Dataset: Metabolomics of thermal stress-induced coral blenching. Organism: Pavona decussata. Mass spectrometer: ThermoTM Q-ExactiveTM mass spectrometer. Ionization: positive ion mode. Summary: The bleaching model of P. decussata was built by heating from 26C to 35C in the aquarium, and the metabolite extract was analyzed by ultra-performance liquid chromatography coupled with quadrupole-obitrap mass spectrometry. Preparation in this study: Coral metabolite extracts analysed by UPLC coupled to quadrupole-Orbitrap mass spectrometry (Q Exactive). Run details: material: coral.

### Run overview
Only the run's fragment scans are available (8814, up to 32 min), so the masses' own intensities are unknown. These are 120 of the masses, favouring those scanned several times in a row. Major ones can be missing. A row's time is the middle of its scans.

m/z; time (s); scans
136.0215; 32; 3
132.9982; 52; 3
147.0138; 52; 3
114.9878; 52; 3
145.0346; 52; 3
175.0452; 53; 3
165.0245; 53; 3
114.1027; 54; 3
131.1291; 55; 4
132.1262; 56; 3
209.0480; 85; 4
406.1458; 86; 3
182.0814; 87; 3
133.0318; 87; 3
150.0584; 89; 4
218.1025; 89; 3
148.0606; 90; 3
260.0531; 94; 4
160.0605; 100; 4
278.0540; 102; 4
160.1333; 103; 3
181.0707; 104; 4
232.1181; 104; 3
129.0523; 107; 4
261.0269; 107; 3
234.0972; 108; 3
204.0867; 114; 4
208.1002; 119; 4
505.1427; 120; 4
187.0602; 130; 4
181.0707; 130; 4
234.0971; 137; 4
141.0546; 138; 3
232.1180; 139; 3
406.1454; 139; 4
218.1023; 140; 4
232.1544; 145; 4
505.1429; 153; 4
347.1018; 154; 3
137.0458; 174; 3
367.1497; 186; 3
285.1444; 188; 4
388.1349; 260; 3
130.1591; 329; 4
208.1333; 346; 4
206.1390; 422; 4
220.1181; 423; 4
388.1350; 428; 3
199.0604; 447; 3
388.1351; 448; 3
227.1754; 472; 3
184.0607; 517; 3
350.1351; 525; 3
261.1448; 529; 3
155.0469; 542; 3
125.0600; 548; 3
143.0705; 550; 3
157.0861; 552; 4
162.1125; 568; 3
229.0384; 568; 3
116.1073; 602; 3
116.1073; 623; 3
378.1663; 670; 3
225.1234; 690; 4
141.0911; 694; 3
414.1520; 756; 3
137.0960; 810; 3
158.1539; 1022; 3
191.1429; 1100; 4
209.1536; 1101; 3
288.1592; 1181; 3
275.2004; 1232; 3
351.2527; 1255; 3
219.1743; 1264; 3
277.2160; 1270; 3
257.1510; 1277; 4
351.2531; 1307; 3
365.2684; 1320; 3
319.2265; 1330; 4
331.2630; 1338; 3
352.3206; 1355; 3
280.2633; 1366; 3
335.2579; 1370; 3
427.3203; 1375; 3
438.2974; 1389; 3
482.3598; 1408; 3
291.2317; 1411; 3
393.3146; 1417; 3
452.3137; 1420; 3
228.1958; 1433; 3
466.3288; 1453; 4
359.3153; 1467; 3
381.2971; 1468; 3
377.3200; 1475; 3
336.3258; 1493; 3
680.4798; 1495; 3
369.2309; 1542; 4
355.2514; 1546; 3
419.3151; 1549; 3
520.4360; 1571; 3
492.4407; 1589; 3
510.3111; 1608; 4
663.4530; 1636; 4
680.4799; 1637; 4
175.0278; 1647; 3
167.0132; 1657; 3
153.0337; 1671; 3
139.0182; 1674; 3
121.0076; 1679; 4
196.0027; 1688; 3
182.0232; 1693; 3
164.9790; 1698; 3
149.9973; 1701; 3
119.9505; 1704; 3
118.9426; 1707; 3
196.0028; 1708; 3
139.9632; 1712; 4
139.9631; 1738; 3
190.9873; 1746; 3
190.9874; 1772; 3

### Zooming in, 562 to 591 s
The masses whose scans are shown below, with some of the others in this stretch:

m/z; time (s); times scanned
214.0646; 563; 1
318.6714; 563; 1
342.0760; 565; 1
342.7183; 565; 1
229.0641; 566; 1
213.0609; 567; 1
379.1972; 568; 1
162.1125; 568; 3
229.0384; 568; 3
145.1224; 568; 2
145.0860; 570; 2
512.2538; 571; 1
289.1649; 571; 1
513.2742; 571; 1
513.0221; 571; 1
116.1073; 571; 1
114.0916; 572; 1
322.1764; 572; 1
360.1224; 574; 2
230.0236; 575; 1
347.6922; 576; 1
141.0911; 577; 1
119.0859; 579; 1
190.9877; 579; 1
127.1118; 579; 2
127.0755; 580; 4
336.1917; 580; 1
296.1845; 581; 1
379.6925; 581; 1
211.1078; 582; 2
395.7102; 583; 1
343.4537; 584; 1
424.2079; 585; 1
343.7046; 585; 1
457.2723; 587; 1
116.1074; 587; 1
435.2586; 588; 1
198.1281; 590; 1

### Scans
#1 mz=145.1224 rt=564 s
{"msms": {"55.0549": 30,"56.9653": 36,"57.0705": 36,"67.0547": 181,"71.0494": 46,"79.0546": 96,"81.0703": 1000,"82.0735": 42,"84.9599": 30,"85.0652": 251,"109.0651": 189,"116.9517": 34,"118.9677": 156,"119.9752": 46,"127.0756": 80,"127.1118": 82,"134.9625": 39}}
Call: Likely formula C8H16O2 ([M+H]+, ion C8H17O2+). (p = 0.96).
Assigned peaks: 67.0547 = C5H7+ | 71.0494 = C4H7O+ (C4H10O lost) | 79.0546 = C6H7+ | 81.0703 = C6H9+ | 85.0652 = C5H9O+ (C3H8O lost) | 127.1118 = C8H15O+ (H2O lost)

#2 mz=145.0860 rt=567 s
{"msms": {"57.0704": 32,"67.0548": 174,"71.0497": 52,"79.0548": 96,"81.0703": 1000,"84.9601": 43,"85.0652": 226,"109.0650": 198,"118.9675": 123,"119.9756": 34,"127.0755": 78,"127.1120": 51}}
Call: Likely formula C7H12O3 ([M+H]+, ion C7H13O3+). (p = 0.96).
Assigned peaks: 67.0548 = C5H7+ (C2H6O3 lost) | 71.0497 = C4H7O+ (C3H6O2 lost) | 79.0548 = C6H7+ | 81.0703 = C6H9+ (CH2O2 + H2O lost) | 85.0652 = C5H9O+ (C2H4O2 lost) | 109.0650 = C7H9O+ (2 H2O lost) | 127.0755 = C7H11O2+ (H2O lost)

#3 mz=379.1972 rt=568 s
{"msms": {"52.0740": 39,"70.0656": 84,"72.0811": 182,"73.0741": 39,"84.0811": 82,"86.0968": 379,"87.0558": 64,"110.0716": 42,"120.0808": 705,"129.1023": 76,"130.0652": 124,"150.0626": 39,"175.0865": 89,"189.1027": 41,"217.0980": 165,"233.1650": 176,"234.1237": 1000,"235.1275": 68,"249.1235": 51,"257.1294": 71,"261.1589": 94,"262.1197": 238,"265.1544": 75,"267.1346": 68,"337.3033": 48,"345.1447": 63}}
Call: Likely Asn-Phe-Val, CC(C)C(NC(=O)C(Cc1ccccc1)NC(=O)C(N)CC(N)=O)C(=O)O or a close isomer (C18H26N4O5, [M+H]+). (p = 0.73). Class: Polypeptides.
Assigned peaks: 70.0656 = C4H8N+ | 72.0811 = C4H10N+ | 84.0811 = C5H10N+ | 86.0968 = C5H12N+ | 87.0558 = C3H7N2O+ | 110.0716 = C5H8N3+ | 120.0808 = C8H10N+ | 129.1023 = C6H13N2O+ | 130.0652 = C9H8N+ | 175.0865 = C10H11N2O+ | 189.1027 = C11H13N2O+ (C7H14N2O4 lost) | 217.0980 = C12H13N2O2+ (C6H14N2O3 lost) | 233.1650 = C14H21N2O+ (C4H6N2O4 lost) | 234.1237 = C12H16N3O2+ (C6H11NO3 lost) | 249.1235 = C13H17N2O3+ (C5H10N2O2 lost) | 257.1294 = C15H17N2O2+ (C3H10N2O3 lost) | 262.1197 = C13H16N3O3+ (C5H11NO2 lost) | 265.1544 = C14H21N2O3+ (C4H6N2O2 lost) | 267.1346 = C13H19N2O4+ (C5H8N2O lost)

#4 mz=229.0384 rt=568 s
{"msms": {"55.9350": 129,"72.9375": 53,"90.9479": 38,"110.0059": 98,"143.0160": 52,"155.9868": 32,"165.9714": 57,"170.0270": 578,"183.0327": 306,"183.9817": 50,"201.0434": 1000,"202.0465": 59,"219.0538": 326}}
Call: Likely iron adduct ion: FeC6H13N4O2+. (p = 0.62)

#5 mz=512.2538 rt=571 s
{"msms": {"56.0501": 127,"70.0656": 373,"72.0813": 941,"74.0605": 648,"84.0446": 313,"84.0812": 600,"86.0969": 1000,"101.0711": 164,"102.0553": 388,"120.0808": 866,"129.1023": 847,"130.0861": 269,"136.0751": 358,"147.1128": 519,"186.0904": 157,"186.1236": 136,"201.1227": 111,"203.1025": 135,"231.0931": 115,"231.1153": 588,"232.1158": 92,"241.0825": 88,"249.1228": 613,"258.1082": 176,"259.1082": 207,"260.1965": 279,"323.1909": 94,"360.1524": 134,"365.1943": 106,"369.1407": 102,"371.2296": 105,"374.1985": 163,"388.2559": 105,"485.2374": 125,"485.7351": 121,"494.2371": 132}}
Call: Formula candidates: C23H38N5O6S+, score 0.10. Fragments with one fitting formula: 147.1128 C6H15N2O2+, 129.1023 C6H13N2O+, 120.0808 C8H10N+, 102.0553 C4H8NO2+, 101.0711 C4H9N2O+, 86.0969 C5H12N+, 84.0812 C5H10N+, 84.0446 C4H6NO+, 74.0605 C3H8NO+, 72.0813 C4H10N+, 70.0656 C4H8N+, 56.0501 C3H6N+. Commonly read as 120.0808 (phenylalanine immonium), 86.0969 (leucine or isoleucine immonium), 84.0812 (lysine or pipecolate immonium), though other structures fit.

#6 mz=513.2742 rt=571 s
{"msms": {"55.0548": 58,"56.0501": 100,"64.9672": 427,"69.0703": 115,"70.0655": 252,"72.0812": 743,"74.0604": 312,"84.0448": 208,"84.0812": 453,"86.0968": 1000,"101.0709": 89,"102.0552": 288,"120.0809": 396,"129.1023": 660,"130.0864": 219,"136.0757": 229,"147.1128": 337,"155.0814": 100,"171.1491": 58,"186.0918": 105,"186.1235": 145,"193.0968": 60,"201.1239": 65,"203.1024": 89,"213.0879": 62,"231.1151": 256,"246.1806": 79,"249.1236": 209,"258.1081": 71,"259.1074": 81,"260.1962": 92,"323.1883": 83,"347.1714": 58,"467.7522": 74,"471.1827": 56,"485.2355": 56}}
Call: Formula candidates: C32H37N2O4+, score 0.30. Fragments with one fitting formula: 147.1128 C6H15N2O2+, 136.0757 C8H10NO+, 130.0864 C6H12NO2+, 129.1023 C6H13N2O+, 120.0809 C8H10N+, 102.0552 C4H8NO2+, 101.0709 C4H9N2O+, 86.0968 C5H12N+, 84.0812 C5H10N+, 84.0448 C4H6NO+, 74.0604 C3H8NO+, 72.0812 C4H10N+, 70.0655 C4H8N+, 69.0703 C5H9+, 56.0501 C3H6N+, 55.0548 C4H7+. Commonly read as 136.0757 (tyrosine immonium), 120.0809 (phenylalanine immonium), 86.0968 (leucine or isoleucine immonium), though other structures fit.

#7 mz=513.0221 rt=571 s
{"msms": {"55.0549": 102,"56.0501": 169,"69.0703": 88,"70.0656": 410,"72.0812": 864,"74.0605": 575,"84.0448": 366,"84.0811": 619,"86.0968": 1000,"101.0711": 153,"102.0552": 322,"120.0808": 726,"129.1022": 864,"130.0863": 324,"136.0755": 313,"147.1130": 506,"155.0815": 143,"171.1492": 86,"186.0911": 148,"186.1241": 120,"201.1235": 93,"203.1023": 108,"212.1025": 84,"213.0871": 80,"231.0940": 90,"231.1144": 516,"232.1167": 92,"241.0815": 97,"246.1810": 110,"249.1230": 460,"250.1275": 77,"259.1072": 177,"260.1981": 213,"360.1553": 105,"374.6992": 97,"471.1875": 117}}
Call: Fragments with one fitting formula: 155.0815 C7H11N2O2+, 147.1130 C6H15N2O2+, 130.0863 C6H12NO2+, 129.1022 C6H13N2O+, 120.0808 C8H10N+, 102.0552 C4H8NO2+, 101.0711 C4H9N2O+, 86.0968 C5H12N+, 84.0811 C5H10N+, 84.0448 C4H6NO+, 74.0605 C3H8NO+, 72.0812 C4H10N+, 70.0656 C4H8N+, 69.0703 C5H9+, 56.0501 C3H6N+, 55.0549 C4H7+. Commonly read as 120.0808 (phenylalanine immonium), 86.0968 (leucine or isoleucine immonium), 84.0811 (lysine or pipecolate immonium), though other structures fit.

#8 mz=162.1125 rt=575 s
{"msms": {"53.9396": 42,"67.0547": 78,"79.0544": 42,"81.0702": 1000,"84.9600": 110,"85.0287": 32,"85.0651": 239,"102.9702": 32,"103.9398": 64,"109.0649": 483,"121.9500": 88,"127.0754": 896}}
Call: Comes out with scan 2, and the two masses fit one molecule, C7H12O3, as [M+H]+ there and [M+NH4]+ here. That would make the ion C7H16NO3+.
Assigned peaks: 67.0547 = C5H7+ | 79.0544 = C6H7+ | 81.0702 = C6H9+ | 85.0651 = C5H9O+ (C2H7NO2 lost) | 109.0649 = C7H9O+ (2 H2O + NH3 lost) | 127.0754 = C7H11O2+ (H2O + NH3 lost)
Candidates for C7H12O3 [M+NH4]+, with the chance of each: 5-(2-hydroxypropyl)oxolan-2-one, CC(O)CC1CCC(=O)O1: 0.23 | 4-hydroxy-6,6-dimethyloxan-2-one, CC1(C)CC(O)CC(=O)O1: 0.04 | something else: 0.73

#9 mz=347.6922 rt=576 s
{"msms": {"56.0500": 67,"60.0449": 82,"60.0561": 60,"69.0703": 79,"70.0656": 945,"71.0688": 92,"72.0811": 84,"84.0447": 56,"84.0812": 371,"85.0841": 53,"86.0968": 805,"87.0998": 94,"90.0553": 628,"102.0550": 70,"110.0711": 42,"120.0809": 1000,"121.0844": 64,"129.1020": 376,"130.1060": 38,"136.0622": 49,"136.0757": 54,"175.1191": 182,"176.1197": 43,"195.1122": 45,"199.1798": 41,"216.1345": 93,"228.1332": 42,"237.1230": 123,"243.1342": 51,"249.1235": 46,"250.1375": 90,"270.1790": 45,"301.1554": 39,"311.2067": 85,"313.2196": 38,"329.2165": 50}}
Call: Fragments with one fitting formula: 136.0757 C8H10NO+, 120.0809 C8H10N+, 102.0550 C4H8NO2+, 90.0553 C3H8NO2+, 86.0968 C5H12N+, 84.0812 C5H10N+, 84.0447 C4H6NO+, 72.0811 C4H10N+, 70.0656 C4H8N+, 69.0703 C5H9+, 60.0449 C2H6NO+, 56.0500 C3H6N+. Commonly read as 120.0809 (phenylalanine immonium), 86.0968 (leucine or isoleucine immonium), 84.0812 (lysine or pipecolate immonium), though other structures fit.

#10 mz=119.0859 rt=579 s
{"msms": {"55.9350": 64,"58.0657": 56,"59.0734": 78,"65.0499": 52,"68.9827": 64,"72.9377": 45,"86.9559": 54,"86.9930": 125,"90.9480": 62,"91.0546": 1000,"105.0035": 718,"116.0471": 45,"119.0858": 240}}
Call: Losses from the precursor: C2H4 to 91.0546. Fragments with one fitting formula: 91.0546 C7H7+. Commonly read as 91.0546 (benzyl or tropylium), though other structures fit.

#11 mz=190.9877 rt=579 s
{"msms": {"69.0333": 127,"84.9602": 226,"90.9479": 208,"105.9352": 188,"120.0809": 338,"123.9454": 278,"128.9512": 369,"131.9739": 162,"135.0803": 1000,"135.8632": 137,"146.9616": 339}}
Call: Likely inorganic or metal-containing ion. (p = 0.65)

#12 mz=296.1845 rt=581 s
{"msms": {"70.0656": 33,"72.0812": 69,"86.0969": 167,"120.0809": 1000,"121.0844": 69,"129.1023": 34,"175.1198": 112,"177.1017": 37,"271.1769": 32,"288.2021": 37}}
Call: Formula candidates: C16H26NO4+, score 0.25. Fragments with one fitting formula: 120.0809 C8H10N+, 86.0969 C5H12N+, 72.0812 C4H10N+. Commonly read as 120.0809 (phenylalanine immonium), 86.0969 (leucine or isoleucine immonium), though other structures fit.

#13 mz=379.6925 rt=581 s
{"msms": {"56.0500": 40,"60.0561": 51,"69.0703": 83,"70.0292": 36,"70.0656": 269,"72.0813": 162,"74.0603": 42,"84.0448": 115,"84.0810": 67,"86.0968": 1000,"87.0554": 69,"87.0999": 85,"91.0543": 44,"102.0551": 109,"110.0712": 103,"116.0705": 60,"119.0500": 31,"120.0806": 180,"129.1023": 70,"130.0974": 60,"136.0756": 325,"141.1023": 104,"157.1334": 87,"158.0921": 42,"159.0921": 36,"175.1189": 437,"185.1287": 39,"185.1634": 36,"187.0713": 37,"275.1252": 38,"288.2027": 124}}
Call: Fragments with one fitting formula: 141.1023 C7H13N2O+, 136.0756 C8H10NO+, 130.0974 C5H12N3O+, 129.1023 C6H13N2O+, 120.0806 C8H10N+, 116.0705 C5H10NO2+, 110.0712 C5H8N3+, 102.0551 C4H8NO2+, 87.0554 C3H7N2O+, 86.0968 C5H12N+, 84.0810 C5H10N+, 84.0448 C4H6NO+, 72.0813 C4H10N+, 70.0656 C4H8N+, 69.0703 C5H9+. Commonly read as 136.0756 (tyrosine immonium), 120.0806 (phenylalanine immonium), 86.0968 (leucine or isoleucine immonium), though other structures fit.

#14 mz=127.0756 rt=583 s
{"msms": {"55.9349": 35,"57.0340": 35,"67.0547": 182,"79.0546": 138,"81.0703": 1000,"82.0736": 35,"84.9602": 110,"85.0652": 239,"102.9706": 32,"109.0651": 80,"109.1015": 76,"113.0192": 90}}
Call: The ion is C7H11O2+. (p = 1.00).
Assigned peaks: 67.0547 = C5H7+ (C2H4O2 lost) | 79.0546 = C6H7+ (CH4O2 lost) | 81.0703 = C6H9+ (CH2O2 lost) | 85.0652 = C5H9O+ (C2H2O lost) | 109.0651 = C7H9O+ (H2O lost)

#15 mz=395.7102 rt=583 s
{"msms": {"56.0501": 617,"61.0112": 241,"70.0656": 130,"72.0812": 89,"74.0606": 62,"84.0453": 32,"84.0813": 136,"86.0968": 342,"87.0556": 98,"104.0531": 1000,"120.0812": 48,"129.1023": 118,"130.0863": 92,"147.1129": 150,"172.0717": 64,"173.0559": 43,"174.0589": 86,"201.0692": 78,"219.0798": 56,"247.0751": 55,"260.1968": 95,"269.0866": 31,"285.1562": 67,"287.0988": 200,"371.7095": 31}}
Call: Fragments with one fitting formula: 172.0717 C6H10N3O3+, 147.1129 C6H15N2O2+, 130.0863 C6H12NO2+, 129.1023 C6H13N2O+, 87.0556 C3H7N2O+, 86.0968 C5H12N+, 84.0813 C5H10N+, 74.0606 C3H8NO+, 72.0812 C4H10N+, 70.0656 C4H8N+, 56.0501 C3H6N+. Commonly read as 86.0968 (leucine or isoleucine immonium), though other structures fit.

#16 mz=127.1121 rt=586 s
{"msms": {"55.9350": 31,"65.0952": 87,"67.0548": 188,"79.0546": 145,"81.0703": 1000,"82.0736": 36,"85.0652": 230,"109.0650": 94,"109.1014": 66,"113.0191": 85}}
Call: Likely formula C8H14O ([M+H]+, ion C8H15O+). (p = 0.93).
Assigned peaks: 67.0548 = C5H7+ (C3H8O lost) | 79.0546 = C6H7+ | 81.0703 = C6H9+ (C2H6O lost) | 85.0652 = C5H9O+ (C3H6 lost) | 109.1014 = C8H13+ (H2O lost)

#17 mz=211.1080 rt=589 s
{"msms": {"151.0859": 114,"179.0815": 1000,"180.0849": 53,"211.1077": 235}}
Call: Likely formula C10H14N2O3 ([M+H]+, ion C10H15N2O3+). (p = 0.78).
Assigned peaks: 151.0859 = C8H11N2O+ (C2H4O2 lost) | 179.0815 = C9H11N2O2+ (CH4O lost) | 211.1077 = C10H15N2O3+ (precursor)

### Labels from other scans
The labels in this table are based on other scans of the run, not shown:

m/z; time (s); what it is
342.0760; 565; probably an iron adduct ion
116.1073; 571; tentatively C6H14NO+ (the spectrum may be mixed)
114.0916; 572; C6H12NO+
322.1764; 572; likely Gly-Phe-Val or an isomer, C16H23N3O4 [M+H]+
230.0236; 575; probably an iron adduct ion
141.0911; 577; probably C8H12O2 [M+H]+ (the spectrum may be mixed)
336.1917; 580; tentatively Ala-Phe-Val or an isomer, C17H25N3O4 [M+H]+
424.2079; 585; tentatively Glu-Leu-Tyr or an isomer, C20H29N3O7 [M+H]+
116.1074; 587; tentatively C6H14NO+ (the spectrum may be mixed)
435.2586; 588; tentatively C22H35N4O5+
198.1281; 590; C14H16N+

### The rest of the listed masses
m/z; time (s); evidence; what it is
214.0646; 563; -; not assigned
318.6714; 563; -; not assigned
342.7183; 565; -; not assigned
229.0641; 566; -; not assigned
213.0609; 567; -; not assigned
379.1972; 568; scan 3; likely Asn-Phe-Val or an isomer, C18H26N4O5 [M+H]+
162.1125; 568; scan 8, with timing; probably [M+NH4]+ of the molecule that gives 145.0860 (C7H12O3)
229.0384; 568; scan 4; probably an iron adduct ion
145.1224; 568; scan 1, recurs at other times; probably C8H16O2 [M+H]+ (perhaps background, or a peak's tail)
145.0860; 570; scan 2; probably C7H12O3 [M+H]+
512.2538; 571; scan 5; not assigned
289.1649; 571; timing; probably [2M+H]+ of the molecule that gives 145.0860 (C7H12O3)
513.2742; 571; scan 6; not assigned
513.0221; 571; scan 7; not assigned
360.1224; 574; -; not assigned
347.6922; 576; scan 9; not assigned
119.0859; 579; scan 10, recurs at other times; not assigned (perhaps background, or a peak's tail)
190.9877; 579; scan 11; probably an inorganic or metal-containing ion
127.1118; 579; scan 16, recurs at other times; probably C8H14O [M+H]+ (perhaps background, or a peak's tail)
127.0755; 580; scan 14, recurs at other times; C7H11O2+ (perhaps background, or a peak's tail)
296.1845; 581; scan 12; not assigned
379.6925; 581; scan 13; not assigned
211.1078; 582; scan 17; probably C10H14N2O3 [M+H]+
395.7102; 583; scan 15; not assigned
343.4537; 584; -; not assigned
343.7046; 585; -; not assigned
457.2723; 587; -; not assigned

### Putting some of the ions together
- At 570 s, 3 masses probably come from one molecule, C7H12O3: 145.0860 [M+H]+, 162.1125 [M+NH4]+ and 289.1649 [2M+H]+.